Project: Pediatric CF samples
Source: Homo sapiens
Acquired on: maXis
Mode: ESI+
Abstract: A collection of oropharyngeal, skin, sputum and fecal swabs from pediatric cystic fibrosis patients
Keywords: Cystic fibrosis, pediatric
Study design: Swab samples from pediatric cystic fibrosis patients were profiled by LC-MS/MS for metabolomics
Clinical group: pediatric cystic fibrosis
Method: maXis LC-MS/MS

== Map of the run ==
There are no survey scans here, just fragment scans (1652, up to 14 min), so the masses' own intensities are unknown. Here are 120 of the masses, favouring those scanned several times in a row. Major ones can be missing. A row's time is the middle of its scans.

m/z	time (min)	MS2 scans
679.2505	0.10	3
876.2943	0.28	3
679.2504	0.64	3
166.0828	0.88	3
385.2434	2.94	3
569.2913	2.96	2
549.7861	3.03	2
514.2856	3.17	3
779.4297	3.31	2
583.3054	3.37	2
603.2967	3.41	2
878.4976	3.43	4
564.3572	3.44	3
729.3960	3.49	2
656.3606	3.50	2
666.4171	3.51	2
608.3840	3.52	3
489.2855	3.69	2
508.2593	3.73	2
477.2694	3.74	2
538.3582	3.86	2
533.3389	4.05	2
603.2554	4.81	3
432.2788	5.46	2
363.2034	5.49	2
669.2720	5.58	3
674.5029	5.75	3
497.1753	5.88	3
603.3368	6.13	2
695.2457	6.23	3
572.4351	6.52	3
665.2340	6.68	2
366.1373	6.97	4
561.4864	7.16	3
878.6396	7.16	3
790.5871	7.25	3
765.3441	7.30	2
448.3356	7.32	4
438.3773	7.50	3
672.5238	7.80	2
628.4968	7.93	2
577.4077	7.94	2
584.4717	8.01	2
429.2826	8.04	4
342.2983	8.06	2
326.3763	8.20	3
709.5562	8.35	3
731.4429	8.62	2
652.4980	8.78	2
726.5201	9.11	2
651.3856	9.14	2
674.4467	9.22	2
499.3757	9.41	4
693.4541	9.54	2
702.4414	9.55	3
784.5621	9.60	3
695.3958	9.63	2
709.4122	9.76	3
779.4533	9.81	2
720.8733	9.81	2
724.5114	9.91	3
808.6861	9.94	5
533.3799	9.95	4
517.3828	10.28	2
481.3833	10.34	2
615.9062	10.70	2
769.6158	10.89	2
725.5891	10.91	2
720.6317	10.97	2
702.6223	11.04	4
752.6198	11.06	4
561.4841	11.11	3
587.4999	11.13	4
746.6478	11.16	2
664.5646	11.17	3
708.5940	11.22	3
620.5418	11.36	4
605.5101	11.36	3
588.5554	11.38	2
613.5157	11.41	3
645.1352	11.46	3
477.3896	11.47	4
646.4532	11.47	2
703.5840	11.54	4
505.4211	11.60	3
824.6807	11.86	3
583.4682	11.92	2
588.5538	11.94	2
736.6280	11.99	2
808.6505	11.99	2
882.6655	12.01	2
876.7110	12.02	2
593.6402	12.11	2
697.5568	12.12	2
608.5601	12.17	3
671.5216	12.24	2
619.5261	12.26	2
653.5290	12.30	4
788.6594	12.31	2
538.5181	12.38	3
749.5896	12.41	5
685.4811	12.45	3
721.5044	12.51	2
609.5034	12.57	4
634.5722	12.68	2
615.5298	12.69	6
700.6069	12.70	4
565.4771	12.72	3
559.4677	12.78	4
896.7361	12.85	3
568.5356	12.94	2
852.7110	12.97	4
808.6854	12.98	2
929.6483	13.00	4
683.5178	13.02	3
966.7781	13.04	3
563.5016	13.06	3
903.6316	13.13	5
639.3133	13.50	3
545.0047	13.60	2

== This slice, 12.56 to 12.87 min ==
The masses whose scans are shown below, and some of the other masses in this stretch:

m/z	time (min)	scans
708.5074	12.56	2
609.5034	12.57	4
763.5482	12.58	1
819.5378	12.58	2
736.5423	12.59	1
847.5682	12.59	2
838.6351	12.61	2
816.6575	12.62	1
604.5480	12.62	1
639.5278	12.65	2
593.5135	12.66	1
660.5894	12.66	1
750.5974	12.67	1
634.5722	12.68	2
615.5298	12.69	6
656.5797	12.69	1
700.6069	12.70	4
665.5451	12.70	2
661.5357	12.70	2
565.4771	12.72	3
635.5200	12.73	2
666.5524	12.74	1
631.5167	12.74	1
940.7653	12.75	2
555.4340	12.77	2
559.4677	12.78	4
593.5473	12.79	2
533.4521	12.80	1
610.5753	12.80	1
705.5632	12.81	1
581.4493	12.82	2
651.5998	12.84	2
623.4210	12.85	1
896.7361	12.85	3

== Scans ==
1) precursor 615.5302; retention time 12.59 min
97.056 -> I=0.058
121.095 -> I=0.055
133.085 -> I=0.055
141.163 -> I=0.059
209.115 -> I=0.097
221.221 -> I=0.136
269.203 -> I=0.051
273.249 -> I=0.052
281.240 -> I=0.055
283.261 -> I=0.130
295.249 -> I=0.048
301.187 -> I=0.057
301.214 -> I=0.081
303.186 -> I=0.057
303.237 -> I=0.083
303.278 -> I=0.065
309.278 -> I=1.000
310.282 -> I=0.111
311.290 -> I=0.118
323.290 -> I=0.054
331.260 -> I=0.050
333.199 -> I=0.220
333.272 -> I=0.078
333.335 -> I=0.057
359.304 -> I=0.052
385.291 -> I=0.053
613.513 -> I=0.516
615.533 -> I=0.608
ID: Ion formula probably C38H72NaO4+.

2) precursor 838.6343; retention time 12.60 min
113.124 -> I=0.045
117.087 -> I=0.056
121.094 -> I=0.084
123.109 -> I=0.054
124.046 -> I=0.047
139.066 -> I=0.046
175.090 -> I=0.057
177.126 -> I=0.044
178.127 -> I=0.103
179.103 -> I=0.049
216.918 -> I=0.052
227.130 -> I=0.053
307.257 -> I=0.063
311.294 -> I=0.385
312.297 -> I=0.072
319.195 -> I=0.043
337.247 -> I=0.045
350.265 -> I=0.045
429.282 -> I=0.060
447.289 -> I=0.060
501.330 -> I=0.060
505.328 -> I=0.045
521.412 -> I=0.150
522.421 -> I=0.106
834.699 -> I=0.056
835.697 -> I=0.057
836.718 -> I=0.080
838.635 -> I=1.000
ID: Ion formula probably C46H89NNaO10+. Another ion of the same compound would help confirm this.

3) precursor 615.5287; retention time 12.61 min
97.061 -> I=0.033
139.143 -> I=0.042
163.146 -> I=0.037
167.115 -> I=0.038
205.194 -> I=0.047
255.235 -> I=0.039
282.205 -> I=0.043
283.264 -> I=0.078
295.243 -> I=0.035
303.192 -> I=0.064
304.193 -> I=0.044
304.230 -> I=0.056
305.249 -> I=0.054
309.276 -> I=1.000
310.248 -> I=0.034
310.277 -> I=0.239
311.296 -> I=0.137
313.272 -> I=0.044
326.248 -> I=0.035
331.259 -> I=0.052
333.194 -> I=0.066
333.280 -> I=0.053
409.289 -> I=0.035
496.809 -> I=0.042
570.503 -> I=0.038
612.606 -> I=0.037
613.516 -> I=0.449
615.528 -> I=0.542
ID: Ion formula probably C38H72NaO4+. This scan alone may not settle the call. (p = 0.83).
Candidates for C38H72O4 [M+Na]+, with the chance of each:
- 2-[(Z)-octadec-9-enoyl]oxyethyl octadecanoate, CCCCCCCCC=CCCCCCCCC(=O)OCCOC(=O)CCCCCCCCCCCCCCCCC: 0.14
- ethyl (E)-18-octadecanoyloxyoctadec-9-enoate, CCCCCCCCCCCCCCCCCC(=O)OCCCCCCCCC=CCCCCCCCC(=O)OCC: 0.13
- other: 0.73
Peaks:
- 205.194 = C15H25+
- 303.192 = C17H28NaO3+
- 313.272 = C19H37O3+
- 331.259 = C20H36NaO2+
- 615.528 = precursor

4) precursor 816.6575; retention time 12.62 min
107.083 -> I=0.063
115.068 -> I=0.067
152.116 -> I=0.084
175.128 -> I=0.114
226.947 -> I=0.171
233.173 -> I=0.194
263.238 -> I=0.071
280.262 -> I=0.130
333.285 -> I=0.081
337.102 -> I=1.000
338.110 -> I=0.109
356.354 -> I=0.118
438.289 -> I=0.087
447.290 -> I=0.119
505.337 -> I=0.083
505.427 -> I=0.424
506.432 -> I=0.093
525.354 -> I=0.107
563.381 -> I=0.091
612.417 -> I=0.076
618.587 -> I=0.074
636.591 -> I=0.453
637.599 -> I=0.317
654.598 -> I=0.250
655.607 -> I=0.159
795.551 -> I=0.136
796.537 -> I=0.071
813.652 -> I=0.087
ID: Ion formula probably C46H90NO10+. This scan alone may not settle the call.

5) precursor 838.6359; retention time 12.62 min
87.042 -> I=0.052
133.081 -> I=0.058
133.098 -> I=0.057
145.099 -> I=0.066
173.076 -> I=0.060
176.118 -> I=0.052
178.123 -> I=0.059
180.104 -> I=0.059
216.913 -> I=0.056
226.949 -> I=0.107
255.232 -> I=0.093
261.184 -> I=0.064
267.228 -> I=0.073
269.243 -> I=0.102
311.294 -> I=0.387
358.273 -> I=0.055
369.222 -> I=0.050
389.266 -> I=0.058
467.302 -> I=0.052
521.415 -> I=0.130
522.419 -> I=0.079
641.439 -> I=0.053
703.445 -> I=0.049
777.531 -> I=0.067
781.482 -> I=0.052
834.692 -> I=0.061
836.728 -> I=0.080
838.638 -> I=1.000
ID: Ion formula probably C46H89NNaO10+. Another ion of the same compound would help confirm this.

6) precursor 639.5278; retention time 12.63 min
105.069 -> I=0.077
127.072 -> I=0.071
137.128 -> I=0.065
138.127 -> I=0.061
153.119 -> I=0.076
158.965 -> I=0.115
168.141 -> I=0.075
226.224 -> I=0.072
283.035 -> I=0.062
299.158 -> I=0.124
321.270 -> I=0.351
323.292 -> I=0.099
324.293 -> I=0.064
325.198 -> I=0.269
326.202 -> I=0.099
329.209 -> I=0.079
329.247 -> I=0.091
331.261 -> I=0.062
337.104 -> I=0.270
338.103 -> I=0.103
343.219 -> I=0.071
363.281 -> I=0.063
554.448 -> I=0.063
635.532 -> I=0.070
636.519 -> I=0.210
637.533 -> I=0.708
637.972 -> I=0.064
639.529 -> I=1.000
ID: By mass alone: 138.127 C9H16N+, 105.069 C8H9+.

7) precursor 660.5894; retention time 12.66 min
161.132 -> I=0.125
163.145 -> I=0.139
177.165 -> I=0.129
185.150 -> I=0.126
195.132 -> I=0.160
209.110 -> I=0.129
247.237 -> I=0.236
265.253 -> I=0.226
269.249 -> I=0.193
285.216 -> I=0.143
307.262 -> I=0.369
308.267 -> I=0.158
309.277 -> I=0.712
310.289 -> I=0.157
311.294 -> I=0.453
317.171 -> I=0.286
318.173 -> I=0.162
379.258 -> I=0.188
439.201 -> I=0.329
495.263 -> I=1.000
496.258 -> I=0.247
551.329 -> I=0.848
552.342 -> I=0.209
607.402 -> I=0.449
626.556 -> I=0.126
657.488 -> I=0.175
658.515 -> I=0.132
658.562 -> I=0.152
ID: By mass alone: 161.132 C12H17+.

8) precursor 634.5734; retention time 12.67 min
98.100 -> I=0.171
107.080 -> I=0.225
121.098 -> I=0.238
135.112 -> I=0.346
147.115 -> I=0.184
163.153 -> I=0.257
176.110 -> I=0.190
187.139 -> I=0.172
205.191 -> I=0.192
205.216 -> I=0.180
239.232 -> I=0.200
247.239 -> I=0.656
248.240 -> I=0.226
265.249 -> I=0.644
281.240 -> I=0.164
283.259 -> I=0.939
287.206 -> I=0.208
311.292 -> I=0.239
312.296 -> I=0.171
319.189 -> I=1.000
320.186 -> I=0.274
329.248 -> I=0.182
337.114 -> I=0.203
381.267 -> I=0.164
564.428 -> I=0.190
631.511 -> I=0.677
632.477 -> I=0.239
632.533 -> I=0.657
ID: Ion formula probably C40H76NO4+. Much of the strong signal is not assigned to this ion.

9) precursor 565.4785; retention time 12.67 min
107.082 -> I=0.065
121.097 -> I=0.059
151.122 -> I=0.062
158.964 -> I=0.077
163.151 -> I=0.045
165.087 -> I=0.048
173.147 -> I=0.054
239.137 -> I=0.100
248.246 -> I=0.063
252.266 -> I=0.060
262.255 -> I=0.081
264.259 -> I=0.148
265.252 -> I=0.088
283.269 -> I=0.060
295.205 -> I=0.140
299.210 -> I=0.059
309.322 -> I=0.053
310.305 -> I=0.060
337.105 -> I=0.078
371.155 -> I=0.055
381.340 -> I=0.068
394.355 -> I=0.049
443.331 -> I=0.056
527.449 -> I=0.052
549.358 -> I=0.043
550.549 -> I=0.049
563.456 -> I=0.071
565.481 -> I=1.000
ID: Ion formula probably C33H66NaO5+. Another ion of the same compound would help confirm this.

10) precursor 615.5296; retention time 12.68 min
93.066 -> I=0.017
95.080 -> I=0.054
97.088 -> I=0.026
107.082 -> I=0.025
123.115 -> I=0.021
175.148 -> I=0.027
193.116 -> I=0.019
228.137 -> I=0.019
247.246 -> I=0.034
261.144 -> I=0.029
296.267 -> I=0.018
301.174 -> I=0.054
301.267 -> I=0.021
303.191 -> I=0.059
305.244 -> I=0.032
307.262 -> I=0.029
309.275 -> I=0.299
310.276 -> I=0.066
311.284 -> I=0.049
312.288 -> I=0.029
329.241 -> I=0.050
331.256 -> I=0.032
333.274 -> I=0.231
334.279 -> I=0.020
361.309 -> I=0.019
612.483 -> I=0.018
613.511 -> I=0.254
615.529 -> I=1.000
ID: Ion formula probably C38H72NaO4+. (p = 0.64).
Peaks:
- 175.148 = C13H19+
- 303.191 = C17H28NaO3+
- 305.244 = C18H34NaO2+
- 307.262 = C20H35O2+
- 309.275 = C18H38NaO2+
- 333.274 = C20H38NaO2+
- 361.309 = C24H41O2+
- 615.529 = precursor

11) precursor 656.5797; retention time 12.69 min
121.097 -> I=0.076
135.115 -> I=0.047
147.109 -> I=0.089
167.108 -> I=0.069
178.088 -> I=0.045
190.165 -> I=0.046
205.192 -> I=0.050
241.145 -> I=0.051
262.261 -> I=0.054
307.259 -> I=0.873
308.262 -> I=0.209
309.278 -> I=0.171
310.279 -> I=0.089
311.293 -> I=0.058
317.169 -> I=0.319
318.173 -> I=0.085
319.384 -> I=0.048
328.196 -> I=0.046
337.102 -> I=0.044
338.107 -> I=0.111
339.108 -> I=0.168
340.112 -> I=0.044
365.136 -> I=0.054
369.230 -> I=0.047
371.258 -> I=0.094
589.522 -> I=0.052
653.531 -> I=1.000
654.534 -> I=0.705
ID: Ion formula probably C39H78NO6+. This scan alone may not settle the call. Much of the strong signal is not assigned to this ion.

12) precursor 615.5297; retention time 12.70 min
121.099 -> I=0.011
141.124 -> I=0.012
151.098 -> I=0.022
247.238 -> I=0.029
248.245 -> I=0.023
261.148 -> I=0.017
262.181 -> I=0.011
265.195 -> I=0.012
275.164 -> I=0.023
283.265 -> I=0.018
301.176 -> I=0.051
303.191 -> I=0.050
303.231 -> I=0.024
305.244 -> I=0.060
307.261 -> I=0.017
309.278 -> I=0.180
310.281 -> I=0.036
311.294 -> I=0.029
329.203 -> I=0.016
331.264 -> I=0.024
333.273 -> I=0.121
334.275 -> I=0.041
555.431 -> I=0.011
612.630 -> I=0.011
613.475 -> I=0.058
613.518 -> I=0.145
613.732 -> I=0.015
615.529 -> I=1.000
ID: Ion formula probably C38H72NaO4+. This scan alone may not settle the call.

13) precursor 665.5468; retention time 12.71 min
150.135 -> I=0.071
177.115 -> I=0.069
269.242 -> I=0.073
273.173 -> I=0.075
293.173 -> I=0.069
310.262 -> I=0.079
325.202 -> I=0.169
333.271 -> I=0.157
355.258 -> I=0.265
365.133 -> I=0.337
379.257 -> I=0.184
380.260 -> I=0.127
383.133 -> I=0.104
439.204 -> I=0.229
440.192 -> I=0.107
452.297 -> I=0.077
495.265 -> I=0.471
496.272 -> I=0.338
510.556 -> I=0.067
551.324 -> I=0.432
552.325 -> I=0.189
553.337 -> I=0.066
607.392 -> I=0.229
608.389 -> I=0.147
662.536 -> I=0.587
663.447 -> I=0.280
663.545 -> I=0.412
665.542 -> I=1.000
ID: Unassigned.

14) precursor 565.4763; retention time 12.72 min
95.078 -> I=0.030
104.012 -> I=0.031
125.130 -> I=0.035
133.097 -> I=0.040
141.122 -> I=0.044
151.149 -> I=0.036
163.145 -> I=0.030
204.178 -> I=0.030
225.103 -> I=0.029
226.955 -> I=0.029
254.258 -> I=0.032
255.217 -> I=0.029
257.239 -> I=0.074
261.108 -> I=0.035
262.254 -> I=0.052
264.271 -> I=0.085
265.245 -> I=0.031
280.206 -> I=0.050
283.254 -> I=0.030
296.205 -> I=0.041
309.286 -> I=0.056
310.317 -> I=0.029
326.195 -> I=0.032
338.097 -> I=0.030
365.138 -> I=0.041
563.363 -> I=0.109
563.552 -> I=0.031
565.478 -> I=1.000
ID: Ion formula probably C33H66NaO5+. Another ion of the same compound would help confirm this.

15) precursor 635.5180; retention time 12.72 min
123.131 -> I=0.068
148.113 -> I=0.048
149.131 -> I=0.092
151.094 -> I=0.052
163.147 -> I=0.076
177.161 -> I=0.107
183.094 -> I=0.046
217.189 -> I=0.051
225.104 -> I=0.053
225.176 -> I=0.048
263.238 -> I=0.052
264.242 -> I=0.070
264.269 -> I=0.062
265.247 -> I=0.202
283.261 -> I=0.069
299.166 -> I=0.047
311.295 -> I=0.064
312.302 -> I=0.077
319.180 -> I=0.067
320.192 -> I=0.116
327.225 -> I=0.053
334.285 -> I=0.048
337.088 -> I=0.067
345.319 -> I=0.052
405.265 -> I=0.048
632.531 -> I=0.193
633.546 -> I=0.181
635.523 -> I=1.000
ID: By mass alone: 163.147 C12H19+, 149.131 C11H17+.

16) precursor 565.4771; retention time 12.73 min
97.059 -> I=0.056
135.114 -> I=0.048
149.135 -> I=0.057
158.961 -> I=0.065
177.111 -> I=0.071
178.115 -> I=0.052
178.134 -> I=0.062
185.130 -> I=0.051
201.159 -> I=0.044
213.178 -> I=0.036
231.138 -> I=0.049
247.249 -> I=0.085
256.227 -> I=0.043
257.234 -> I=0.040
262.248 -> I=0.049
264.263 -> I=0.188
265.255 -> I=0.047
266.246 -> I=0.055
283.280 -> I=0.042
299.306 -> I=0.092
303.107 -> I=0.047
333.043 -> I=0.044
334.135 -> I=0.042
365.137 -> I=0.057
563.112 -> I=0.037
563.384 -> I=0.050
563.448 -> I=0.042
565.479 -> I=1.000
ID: Ion formula probably C33H66NaO5+. Another ion of the same compound would help confirm this.

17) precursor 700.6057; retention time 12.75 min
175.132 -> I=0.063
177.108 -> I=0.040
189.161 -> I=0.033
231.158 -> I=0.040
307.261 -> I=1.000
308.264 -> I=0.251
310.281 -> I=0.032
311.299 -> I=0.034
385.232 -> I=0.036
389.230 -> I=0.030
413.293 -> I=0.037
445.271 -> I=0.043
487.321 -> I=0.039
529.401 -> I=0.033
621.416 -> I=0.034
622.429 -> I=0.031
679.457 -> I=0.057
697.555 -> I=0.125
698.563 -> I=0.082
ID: Ion formula probably C41H82NO7+. (p = 0.59).
Peaks:
- 175.132 = C9H19O3+
- 231.158 = C12H23O4+
- 307.261 = C20H35O2+

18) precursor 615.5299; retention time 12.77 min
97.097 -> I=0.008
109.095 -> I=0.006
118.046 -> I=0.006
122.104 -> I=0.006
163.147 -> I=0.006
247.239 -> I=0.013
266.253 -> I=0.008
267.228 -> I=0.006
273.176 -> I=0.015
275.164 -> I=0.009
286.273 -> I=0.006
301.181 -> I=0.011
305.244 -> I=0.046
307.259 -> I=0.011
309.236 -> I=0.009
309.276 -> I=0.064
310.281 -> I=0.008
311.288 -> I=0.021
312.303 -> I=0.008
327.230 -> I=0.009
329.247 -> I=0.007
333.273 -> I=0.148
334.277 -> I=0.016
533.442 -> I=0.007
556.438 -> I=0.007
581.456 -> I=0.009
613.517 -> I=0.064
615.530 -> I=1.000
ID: Ion formula probably C38H72NaO4+. This scan alone may not settle the call.

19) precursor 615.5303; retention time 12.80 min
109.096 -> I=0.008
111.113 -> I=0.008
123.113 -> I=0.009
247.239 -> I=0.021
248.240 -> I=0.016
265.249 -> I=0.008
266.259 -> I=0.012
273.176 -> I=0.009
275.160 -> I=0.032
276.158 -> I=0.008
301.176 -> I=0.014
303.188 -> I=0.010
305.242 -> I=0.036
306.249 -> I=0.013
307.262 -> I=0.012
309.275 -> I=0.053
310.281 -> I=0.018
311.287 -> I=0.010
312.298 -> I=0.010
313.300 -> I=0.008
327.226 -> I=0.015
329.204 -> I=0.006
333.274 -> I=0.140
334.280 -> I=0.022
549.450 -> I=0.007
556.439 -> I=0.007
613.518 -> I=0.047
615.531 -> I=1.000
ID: Likely 12-[(Z)-icos-11-enoyl]oxyoctadecanoic acid, CCCCCCCCC=CCCCCCCCCCC(=O)OC(CCCCCC)CCCCCCCCCCC(=O)O or a close isomer (C38H72O4, [M+Na]+). (p = 0.87).
Peaks:
- 265.249 = C16H34NaO+
- 275.160 = C15H24NaO3+
- 307.262 = C20H35O2+
- 309.275 = C18H38NaO2+
- 333.274 = C20H38NaO2+
- 615.531 = precursor

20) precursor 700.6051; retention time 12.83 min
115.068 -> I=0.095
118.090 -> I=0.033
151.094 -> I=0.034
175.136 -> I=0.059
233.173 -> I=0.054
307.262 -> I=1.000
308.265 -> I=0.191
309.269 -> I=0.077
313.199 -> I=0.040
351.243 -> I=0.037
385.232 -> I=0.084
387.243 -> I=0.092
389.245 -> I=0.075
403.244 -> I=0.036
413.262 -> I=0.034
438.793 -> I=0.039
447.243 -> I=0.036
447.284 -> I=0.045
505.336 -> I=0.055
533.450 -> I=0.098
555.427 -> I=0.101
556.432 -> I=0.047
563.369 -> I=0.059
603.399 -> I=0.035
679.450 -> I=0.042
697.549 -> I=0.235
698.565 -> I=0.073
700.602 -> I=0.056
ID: Ion formula probably C41H82NO7+. This scan alone may not settle the call. (p = 0.69).
Peaks:
- 233.173 = C12H25O4+
- 307.262 = C20H35O2+
- 700.602 = precursor

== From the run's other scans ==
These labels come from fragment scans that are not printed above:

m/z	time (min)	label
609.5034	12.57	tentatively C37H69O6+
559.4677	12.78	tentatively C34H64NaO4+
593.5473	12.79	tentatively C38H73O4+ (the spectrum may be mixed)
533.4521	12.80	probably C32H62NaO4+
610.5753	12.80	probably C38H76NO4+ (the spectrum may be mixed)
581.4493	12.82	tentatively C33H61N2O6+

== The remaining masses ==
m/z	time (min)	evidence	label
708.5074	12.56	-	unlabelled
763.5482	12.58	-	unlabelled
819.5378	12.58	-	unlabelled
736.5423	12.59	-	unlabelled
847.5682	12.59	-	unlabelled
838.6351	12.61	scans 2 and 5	tentatively C46H89NNaO10+
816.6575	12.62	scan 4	tentatively C46H90NO10+
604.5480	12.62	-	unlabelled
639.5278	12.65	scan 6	unlabelled
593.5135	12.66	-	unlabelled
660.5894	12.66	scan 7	unlabelled
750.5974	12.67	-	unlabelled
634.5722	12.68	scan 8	tentatively C40H76NO4+ (the spectrum may be mixed)
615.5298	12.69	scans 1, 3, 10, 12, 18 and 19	likely 12-[(Z)-icos-11-enoyl]oxyoctadecanoic acid or an isomer, C38H72O4 [M+Na]+
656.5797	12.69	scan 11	tentatively C39H78NO6+ (the spectrum may be mixed)
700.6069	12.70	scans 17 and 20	tentatively C41H82NO7+
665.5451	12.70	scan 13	unlabelled
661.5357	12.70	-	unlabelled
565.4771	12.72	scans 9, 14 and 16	tentatively C33H66NaO5+
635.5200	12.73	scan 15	unlabelled
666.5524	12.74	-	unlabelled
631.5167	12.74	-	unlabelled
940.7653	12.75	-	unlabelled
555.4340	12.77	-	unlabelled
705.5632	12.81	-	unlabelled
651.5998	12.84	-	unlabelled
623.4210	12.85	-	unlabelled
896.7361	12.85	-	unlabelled